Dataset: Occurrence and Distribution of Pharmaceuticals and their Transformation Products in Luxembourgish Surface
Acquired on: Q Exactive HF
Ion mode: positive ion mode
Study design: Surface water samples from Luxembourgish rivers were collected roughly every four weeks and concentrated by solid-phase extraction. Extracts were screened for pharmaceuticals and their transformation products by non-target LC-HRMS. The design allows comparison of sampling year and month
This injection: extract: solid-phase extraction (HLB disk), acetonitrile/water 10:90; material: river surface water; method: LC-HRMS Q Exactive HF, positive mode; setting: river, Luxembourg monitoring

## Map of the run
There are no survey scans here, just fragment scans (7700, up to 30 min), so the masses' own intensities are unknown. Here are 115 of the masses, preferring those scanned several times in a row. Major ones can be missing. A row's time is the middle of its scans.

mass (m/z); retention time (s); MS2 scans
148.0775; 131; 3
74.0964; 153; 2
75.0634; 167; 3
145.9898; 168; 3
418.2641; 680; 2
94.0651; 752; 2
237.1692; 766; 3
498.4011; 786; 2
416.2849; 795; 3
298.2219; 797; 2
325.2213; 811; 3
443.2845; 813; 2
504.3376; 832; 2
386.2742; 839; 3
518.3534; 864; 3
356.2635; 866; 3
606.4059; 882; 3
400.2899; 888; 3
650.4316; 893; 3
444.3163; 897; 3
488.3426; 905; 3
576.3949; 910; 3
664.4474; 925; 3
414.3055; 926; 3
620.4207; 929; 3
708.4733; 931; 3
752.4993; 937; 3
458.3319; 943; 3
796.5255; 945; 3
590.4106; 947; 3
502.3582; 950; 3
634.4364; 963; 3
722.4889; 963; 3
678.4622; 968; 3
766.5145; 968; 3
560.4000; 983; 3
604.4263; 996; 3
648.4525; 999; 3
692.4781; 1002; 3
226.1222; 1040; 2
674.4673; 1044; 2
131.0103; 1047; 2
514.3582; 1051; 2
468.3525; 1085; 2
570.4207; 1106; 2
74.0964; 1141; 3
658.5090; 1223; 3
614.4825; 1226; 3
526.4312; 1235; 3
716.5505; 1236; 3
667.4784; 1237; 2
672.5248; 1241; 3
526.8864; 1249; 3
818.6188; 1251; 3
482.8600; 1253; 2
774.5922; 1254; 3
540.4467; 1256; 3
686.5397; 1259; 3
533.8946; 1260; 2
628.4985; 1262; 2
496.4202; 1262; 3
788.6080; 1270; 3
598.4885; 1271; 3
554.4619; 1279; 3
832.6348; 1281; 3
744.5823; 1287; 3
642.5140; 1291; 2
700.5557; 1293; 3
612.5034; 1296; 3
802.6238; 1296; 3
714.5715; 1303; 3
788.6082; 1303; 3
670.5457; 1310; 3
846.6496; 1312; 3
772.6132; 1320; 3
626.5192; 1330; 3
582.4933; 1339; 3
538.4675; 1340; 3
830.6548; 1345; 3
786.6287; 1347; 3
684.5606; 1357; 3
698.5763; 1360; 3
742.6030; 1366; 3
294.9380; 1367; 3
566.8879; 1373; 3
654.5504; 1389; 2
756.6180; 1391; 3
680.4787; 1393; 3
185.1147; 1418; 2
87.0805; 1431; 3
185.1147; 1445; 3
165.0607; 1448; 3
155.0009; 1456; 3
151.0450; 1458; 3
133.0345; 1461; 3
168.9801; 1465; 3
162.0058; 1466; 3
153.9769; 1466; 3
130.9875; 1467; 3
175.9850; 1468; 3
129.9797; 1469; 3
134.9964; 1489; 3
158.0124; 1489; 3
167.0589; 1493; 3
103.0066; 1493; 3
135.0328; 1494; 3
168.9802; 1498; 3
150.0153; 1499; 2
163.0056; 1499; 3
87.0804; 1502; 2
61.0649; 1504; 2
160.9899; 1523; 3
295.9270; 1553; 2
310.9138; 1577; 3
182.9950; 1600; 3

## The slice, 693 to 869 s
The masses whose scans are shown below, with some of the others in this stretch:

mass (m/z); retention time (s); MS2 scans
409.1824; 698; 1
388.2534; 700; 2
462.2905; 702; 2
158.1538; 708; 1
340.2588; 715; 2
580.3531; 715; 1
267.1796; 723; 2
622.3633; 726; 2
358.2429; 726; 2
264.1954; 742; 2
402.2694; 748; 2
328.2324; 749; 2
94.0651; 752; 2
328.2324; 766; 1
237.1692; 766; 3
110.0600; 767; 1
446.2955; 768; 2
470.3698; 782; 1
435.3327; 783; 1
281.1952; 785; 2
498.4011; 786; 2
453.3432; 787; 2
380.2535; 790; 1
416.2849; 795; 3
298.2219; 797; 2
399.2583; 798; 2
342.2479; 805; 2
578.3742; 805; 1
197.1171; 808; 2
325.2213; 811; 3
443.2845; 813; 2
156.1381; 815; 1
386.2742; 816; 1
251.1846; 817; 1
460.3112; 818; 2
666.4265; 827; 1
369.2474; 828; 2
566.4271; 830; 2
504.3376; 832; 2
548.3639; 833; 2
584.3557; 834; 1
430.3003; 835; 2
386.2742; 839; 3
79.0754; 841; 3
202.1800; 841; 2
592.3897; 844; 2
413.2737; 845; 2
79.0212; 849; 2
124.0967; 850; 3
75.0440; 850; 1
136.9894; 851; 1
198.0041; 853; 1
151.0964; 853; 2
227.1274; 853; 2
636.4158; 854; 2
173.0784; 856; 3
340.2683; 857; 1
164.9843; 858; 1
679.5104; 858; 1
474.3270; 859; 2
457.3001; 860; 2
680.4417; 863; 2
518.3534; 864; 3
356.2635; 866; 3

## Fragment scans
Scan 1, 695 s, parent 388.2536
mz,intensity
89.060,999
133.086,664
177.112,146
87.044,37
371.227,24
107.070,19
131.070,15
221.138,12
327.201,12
[M+NH4]+ of C16H34O9, probably Octaethylene glycol, OCCOCCOCCOCCOCCOCCOCCOCCO. Confidence 0.88. Class: Organooxygen compounds.
Assigned peaks:
89.060 C4H9O2+
133.086 C6H13O3+
177.112 C8H17O4+
Ranked candidates for C16H34O9 [M+NH4]+:
88% Octaethylene glycol, OCCOCCOCCOCCOCCOCCOCCOCCO
12% none of these

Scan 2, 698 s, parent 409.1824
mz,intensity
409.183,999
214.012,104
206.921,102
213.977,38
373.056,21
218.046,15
Elutes with scan 1, and the two masses fit one molecule, C16H34O9, as [M+NH4]+ there and [M+K]+ here. That would make the ion C16H34KO9+.

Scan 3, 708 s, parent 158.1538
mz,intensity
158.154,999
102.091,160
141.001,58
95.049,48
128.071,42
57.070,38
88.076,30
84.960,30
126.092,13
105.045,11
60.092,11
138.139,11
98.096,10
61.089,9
Ion formula probably C9H20NO+. This spectrum alone may not be enough to confirm it. Confidence 0.84.
Assigned peaks:
57.070 C4H9+
88.076 C4H10NO+
98.096 C6H12N+
102.091 C5H12NO+
158.154 C9H20NO+ (precursor)

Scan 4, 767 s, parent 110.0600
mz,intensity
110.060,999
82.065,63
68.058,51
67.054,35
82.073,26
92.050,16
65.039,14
Ion C6H8NO+, likely [M+H]+ of C6H7NO; structure open. Confidence 0.84.
Assigned peaks:
65.039 C5H5+
67.054 C5H7+
82.065 C5H8N+
92.050 C6H6N+
110.060 C6H8NO+ (precursor)

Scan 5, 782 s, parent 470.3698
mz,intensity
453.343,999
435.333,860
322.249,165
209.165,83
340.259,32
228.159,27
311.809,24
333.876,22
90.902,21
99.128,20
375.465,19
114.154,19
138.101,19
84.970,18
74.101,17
Tentatively O=C1CCCCCNC(=O)CCCCCNC(=O)CCCCCNC(=O)CCCCCN1 (C24H44N4O4, [M+NH4]+). Confidence 0.60.
Assigned peaks:
209.165 C12H21N2O+
322.249 C18H32N3O2+
435.333 C24H43N4O3+
453.343 C24H45N4O4+
Ranked candidates for C24H44N4O4 [M+NH4]+:
60% O=C1CCCCCNC(=O)CCCCCNC(=O)CCCCCNC(=O)CCCCCN1
40% none of these

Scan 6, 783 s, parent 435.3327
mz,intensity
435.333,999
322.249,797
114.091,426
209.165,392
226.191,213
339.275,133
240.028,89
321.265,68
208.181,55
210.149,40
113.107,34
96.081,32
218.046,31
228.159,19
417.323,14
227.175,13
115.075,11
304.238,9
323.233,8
Elutes with scan 5, and together they fit one molecule, C24H44N4O4, as [M+NH4]+ there and [M+H-H2O]+ here. So this ion is probably C24H43N4O3+.
Assigned peaks:
96.081 C6H10N+
113.107 C6H13N2+
114.091 C6H12NO+
208.181 C12H22N3+
209.165 C12H21N2O+
210.149 C12H20NO2+
226.191 C12H24N3O+
321.265 C18H33N4O+
322.249 C18H32N3O2+
339.275 C18H35N4O2+
435.333 C24H43N4O3+ (precursor)

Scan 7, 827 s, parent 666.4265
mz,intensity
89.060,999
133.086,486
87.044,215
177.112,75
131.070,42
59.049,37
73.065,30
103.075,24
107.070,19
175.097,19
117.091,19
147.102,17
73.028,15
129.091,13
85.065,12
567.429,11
Ion C29H64NO15+, likely [M+NH4]+ of C29H60O15; structure open. Confidence 0.83.
Assigned peaks:
87.044 C4H7O2+
89.060 C4H9O2+
131.070 C6H11O3+
133.086 C6H13O3+
177.112 C8H17O4+
Ranked candidates for C29H60O15 [M+NH4]+:
16% COCCOCCOCCOCCOCCOCCOCCOCCOCCOCCOCCOCCOCCOCCO
6% OCCOCCOCCOCCOCCOCCOCCCOCCOCCOCCOCCOCCOCCOCCO (in silico)
78% none of these

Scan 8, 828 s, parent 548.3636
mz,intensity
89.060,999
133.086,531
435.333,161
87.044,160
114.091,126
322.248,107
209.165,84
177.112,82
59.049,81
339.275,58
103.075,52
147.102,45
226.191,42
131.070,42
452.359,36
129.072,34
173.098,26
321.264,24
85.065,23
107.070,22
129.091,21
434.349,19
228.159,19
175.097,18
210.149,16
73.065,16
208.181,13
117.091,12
Ion C24H54NO12+, likely [M+NH4]+ of C24H50O12; structure open. Confidence 0.89.
Assigned peaks:
59.049 C3H7O+
87.044 C4H7O2+
89.060 C4H9O2+
103.075 C5H11O2+
131.070 C6H11O3+
133.086 C6H13O3+
147.102 C7H15O3+
177.112 C8H17O4+
435.333 C23H47O7+
Ranked candidates for C24H50O12 [M+NH4]+:
13% CCOCCOCCOCCOCCOCCOCCOCCOCCOCCOCCOCCO (in silico)
87% none of these

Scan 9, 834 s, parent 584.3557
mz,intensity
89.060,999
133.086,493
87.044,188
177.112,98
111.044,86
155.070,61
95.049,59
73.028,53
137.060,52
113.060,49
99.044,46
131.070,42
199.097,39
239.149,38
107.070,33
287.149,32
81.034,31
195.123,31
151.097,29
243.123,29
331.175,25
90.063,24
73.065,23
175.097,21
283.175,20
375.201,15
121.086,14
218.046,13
By mass alone: 155.070 C8H11O3+, 111.044 C6H7O2+, 95.049 C6H7O+, 89.060 C4H9O2+, 87.044 C4H7O2+, 73.028 C3H5O2+. Candidate ion formulas, none certain: C27H55NO10P+, score 0.37; C34H50NO7+, score 0.08; C32H51NNaO7+, score 0.08. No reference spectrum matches.

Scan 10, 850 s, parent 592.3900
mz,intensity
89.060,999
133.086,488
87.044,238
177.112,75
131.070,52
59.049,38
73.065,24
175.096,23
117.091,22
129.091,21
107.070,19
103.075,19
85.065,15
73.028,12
Ion C26H58NO13+, likely [M+NH4]+ of C26H54O13; structure open. Confidence 0.76.
Assigned peaks:
87.044 C4H7O2+
89.060 C4H9O2+
131.070 C6H11O3+
133.086 C6H13O3+
177.112 C8H17O4+
Ranked candidates for C26H54O13 [M+NH4]+:
43% CCOCCOCCOCCOCCOCCOCCOCCOCCOCCOCCOCCOCCO
5% OCCOCCOCCOCCOCCOCCCCOCCOCCOCCOCCOCCOCCO
52% none of these

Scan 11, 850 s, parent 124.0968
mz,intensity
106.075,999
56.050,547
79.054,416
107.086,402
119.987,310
Ion formula probably C4H14NO3+.

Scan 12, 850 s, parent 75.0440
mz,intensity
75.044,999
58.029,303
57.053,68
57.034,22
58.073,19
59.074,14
Ion C3H7O2+, likely [M+H]+ of C3H6O2; structure open.

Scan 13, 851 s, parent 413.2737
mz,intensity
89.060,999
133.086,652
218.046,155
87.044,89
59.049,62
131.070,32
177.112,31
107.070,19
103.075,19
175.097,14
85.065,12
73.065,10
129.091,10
Ion C19H41O9+, likely [M+H]+ of C19H40O9; structure open. Confidence 0.90.
Assigned peaks:
59.049 C3H7O+
87.044 C4H7O2+
89.060 C4H9O2+
133.086 C6H13O3+

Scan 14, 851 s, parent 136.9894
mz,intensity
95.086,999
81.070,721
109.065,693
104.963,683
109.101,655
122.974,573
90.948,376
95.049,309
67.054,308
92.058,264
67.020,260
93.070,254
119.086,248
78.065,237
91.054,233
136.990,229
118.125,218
Probably not a sample metabolite as such: iron adduct ion, FeC2H9O3+. Confidence 0.97.

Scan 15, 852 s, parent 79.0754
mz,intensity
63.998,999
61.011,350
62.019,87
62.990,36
Ion formula probably C3H11O2+. This ion alone may not settle the call.

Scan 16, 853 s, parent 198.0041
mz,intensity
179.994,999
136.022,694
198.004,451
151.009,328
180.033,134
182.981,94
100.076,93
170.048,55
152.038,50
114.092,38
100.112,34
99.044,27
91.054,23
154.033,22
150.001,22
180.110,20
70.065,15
Ion C8H8NOS2+, likely [M+H]+ of C8H7NOS2; structure open. Confidence 0.87. Class: Benzothiazoles.
Assigned peaks:
136.022 C7H6NS+
151.009 C7H5NOS+•
179.994 C8H6NS2+
198.004 C8H8NOS2+ (precursor)
Ranked candidates for C8H7NOS2 [M+H]+:
21% 2-methylsulfinyl-1,3-benzothiazole, CS(=O)c1nc2ccccc2s1 (in silico)
79% none of these

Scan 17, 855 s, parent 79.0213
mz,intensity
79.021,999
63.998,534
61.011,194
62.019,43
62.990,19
Dimethyl sulfoxide, C[S+](C)[O-]; C2H6OS, [M+H]+. No standard was run. Confidence 0.90.
Assigned peaks:
61.011 C2H5S+
79.021 C2H7OS+ (precursor)
Ranked candidates for C2H6OS [M+H]+:
90% Dimethyl sulfoxide, C[S+](C)[O-]
10% none of these

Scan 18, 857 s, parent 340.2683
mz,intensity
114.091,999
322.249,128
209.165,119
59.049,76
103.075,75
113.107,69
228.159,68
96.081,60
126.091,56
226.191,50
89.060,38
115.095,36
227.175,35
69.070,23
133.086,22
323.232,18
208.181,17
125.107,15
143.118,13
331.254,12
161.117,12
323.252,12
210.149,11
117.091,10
Ion formula probably C16H38NO6+. A better scan would help confirm this. Confidence 0.88.
Assigned peaks:
59.049 C3H7O+
103.075 C5H11O2+

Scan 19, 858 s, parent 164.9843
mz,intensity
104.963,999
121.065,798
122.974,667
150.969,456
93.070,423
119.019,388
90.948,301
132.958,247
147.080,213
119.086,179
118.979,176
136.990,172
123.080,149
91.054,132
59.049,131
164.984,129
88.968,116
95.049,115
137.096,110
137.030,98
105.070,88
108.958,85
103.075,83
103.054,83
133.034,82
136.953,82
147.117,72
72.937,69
Probably not a sample metabolite as such: iron adduct ion, FeC3H9O4+. Confidence 0.97.

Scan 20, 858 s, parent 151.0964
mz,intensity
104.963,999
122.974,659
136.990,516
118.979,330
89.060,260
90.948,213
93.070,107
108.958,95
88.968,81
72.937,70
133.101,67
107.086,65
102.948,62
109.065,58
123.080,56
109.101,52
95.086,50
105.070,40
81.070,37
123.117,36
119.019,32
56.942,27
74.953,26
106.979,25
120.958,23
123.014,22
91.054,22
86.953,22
Ion C6H15O4+, likely [M+H]+ of C6H14O4; structure open. Some main peaks are unassigned, so the spectrum may be mixed.

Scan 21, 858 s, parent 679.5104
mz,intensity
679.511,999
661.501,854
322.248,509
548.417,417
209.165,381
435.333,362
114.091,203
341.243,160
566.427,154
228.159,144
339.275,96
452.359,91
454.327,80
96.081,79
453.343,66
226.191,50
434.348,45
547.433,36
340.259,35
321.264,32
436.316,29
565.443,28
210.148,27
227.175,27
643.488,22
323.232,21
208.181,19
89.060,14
Ion formula probably C36H67N6O6+. Confidence 0.81.
Assigned peaks:
96.081 C6H10N+
114.091 C6H12NO+
209.165 C12H21N2O+
226.191 C12H24N3O+
228.159 C12H22NO3+
322.248 C18H32N3O2+
339.275 C18H35N4O2+
340.259 C18H34N3O3+
341.243 C18H33N2O4+
435.333 C24H43N4O3+
452.359 C24H46N5O3+
453.343 C24H45N4O4+
454.327 C24H44N3O5+
548.417 C30H54N5O4+
566.427 C30H56N5O5+
661.501 C36H65N6O5+
679.511 C36H67N6O6+ (precursor)

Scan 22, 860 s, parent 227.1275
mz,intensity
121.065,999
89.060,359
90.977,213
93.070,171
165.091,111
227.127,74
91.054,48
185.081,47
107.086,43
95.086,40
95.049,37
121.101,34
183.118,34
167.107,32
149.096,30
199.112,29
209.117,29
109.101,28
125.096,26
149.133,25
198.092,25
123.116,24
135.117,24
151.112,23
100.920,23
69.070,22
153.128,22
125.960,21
Tentatively 2-[2-(2-phenoxyethoxy)ethoxy]ethanol, OCCOCCOCCOc1ccccc1 (C12H18O4, [M+H]+). Confidence 0.57.
Assigned peaks:
89.060 C4H9O2+
91.054 C7H7+
93.070 C7H9+
95.086 C7H11+
107.086 C8H11+
121.065 C8H9O+
165.091 C10H13O2+
185.081 C9H13O4+
227.127 C12H19O4+ (precursor)
Ranked candidates for C12H18O4 [M+H]+:
57% 2-[2-(2-phenoxyethoxy)ethoxy]ethanol, OCCOCCOCCOc1ccccc1
5% 2-[1-(2-phenoxyethoxy)ethoxy]ethanol, CC(OCCO)OCCOc1ccccc1
38% none of these

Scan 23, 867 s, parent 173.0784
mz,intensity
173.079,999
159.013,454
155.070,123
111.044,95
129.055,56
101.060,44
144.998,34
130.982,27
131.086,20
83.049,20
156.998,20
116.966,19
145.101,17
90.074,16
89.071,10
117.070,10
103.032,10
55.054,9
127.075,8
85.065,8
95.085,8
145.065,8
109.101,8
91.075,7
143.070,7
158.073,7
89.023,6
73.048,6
Ion formula probably C6H14NaO4+. This spectrum alone may not be enough to confirm it.

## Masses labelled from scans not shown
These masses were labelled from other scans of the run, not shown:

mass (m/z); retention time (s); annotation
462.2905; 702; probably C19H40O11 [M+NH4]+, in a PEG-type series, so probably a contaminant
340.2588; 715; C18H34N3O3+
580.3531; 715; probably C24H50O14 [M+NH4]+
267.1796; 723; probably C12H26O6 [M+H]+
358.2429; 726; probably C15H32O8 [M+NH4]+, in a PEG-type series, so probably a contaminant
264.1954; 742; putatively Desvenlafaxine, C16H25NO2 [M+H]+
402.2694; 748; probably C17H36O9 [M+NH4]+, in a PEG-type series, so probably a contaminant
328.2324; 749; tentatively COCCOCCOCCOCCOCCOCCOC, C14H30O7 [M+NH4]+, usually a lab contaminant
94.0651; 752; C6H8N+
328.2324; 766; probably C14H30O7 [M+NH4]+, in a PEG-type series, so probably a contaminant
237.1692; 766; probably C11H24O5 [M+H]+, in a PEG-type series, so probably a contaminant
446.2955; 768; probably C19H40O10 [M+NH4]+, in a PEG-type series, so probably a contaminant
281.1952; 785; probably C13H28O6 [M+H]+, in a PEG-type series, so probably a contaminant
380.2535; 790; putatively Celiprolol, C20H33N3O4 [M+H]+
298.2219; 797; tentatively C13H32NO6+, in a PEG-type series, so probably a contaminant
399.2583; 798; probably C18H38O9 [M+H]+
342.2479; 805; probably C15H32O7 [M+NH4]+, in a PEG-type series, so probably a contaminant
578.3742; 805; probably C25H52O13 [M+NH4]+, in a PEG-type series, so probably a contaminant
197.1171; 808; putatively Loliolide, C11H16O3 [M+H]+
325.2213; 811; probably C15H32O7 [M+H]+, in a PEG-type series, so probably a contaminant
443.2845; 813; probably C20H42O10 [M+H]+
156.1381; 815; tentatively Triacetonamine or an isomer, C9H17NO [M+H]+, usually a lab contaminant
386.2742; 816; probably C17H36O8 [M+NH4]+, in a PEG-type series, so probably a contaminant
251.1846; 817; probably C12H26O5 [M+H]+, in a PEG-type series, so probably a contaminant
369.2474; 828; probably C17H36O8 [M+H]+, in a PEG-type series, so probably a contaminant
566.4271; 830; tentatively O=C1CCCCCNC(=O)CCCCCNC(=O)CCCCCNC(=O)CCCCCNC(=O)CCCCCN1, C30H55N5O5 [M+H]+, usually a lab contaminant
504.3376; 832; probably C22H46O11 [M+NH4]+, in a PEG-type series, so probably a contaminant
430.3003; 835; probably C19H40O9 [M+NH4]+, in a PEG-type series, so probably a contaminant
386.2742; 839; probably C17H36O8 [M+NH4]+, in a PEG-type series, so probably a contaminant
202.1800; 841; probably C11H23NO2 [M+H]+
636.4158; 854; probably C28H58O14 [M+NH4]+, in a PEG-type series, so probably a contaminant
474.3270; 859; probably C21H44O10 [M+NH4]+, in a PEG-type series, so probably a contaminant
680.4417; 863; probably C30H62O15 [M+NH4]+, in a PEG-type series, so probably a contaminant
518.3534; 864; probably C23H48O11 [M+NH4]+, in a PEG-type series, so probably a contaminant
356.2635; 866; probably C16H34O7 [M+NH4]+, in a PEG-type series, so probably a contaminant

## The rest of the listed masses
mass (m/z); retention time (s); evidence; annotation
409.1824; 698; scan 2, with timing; probably [M+K]+ of the molecule that gives 388.2534 (likely Octaethylene glycol), usually a lab contaminant
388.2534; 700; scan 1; likely Octaethylene glycol, C16H34O9 [M+NH4]+, usually a lab contaminant
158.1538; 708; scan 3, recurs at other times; tentatively C9H20NO+ (perhaps background, or a peak's tail)
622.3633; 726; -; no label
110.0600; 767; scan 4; probably C6H7NO [M+H]+
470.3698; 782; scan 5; tentatively O=C1CCCCCNC(=O)CCCCCNC(=O)CCCCCNC(=O)CCCCCN1, C24H44N4O4 [M+NH4]+, usually a lab contaminant
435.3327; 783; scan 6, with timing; probably [M+H-H2O]+ of the molecule that gives 470.3698 (tentatively O=C1CCCCCNC(=O)CCCCCNC(=O)CCCCCNC(=O)CCCCCN1), usually a lab contaminant
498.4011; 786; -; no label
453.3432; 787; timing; probably [M+H]+ of the molecule that gives 470.3698 (tentatively O=C1CCCCCNC(=O)CCCCCNC(=O)CCCCCNC(=O)CCCCCN1), usually a lab contaminant
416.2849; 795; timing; probably [M+NH4]+ of the molecule that gives 399.2583 (C18H38O9)
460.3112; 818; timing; probably [M+NH4]+ of the molecule that gives 443.2845 (C20H42O10)
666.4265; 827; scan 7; probably C29H60O15 [M+NH4]+, in a PEG-type series, so probably a contaminant
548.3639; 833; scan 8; probably C24H50O12 [M+NH4]+, in a PEG-type series, so probably a contaminant
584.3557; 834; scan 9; no label
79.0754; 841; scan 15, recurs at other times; tentatively C3H11O2+ (perhaps background, or a peak's tail)
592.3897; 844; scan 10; probably C26H54O13 [M+NH4]+, in a PEG-type series, so probably a contaminant
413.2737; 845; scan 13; probably C19H40O9 [M+H]+, in a PEG-type series, so probably a contaminant
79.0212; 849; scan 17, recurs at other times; Dimethyl sulfoxide, C2H6OS [M+H]+, usually a lab contaminant (perhaps background, or a peak's tail)
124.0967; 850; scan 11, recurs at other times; tentatively C4H14NO3+ (perhaps background, or a peak's tail)
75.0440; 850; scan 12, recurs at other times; probably C3H6O2 [M+H]+ (perhaps background, or a peak's tail)
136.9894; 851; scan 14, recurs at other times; probably an iron adduct ion (perhaps background, or a peak's tail)
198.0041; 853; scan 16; probably C8H7NOS2 [M+H]+
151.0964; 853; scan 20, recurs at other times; probably C6H14O4 [M+H]+ (the spectrum may be mixed) (perhaps background, or a peak's tail)
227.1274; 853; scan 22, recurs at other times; tentatively 2-[2-(2-phenoxyethoxy)ethoxy]ethanol, C12H18O4 [M+H]+, usually a lab contaminant (perhaps background, or a peak's tail)
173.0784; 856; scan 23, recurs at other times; tentatively C6H14NaO4+ (perhaps background, or a peak's tail)
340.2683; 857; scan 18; tentatively C16H38NO6+
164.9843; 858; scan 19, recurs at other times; probably an iron adduct ion (perhaps background, or a peak's tail)
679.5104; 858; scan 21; tentatively C36H67N6O6+
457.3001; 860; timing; probably [M+H]+ of the molecule that gives 474.3270 (C21H44O10), in a PEG-type series, so probably a contaminant

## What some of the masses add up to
- At 700 s, 2 masses probably come from one molecule, likely Octaethylene glycol (C16H34O9), usually a lab contaminant: 388.2534 [M+NH4]+ and 409.1824 [M+K]+.
- At 782 s, 3 masses probably come from one molecule, tentatively O=C1CCCCCNC(=O)CCCCCNC(=O)CCCCCNC(=O)CCCCCN1 (C24H44N4O4), usually a lab contaminant: 470.3698 [M+NH4]+, 453.3432 [M+H]+ and 435.3327 [M+H-H2O]+.
- At 798 s, 2 masses probably come from one molecule, C18H38O9: 399.2583 [M+H]+ and 416.2849 [M+NH4]+.
- At 813 s, 2 masses probably come from one molecule, C20H42O10: 443.2845 [M+H]+ and 460.3112 [M+NH4]+.
- At 859 s, 2 masses probably come from one molecule, C21H44O10, in a PEG-type series, so probably a contaminant: 474.3270 [M+NH4]+ and 457.3001 [M+H]+.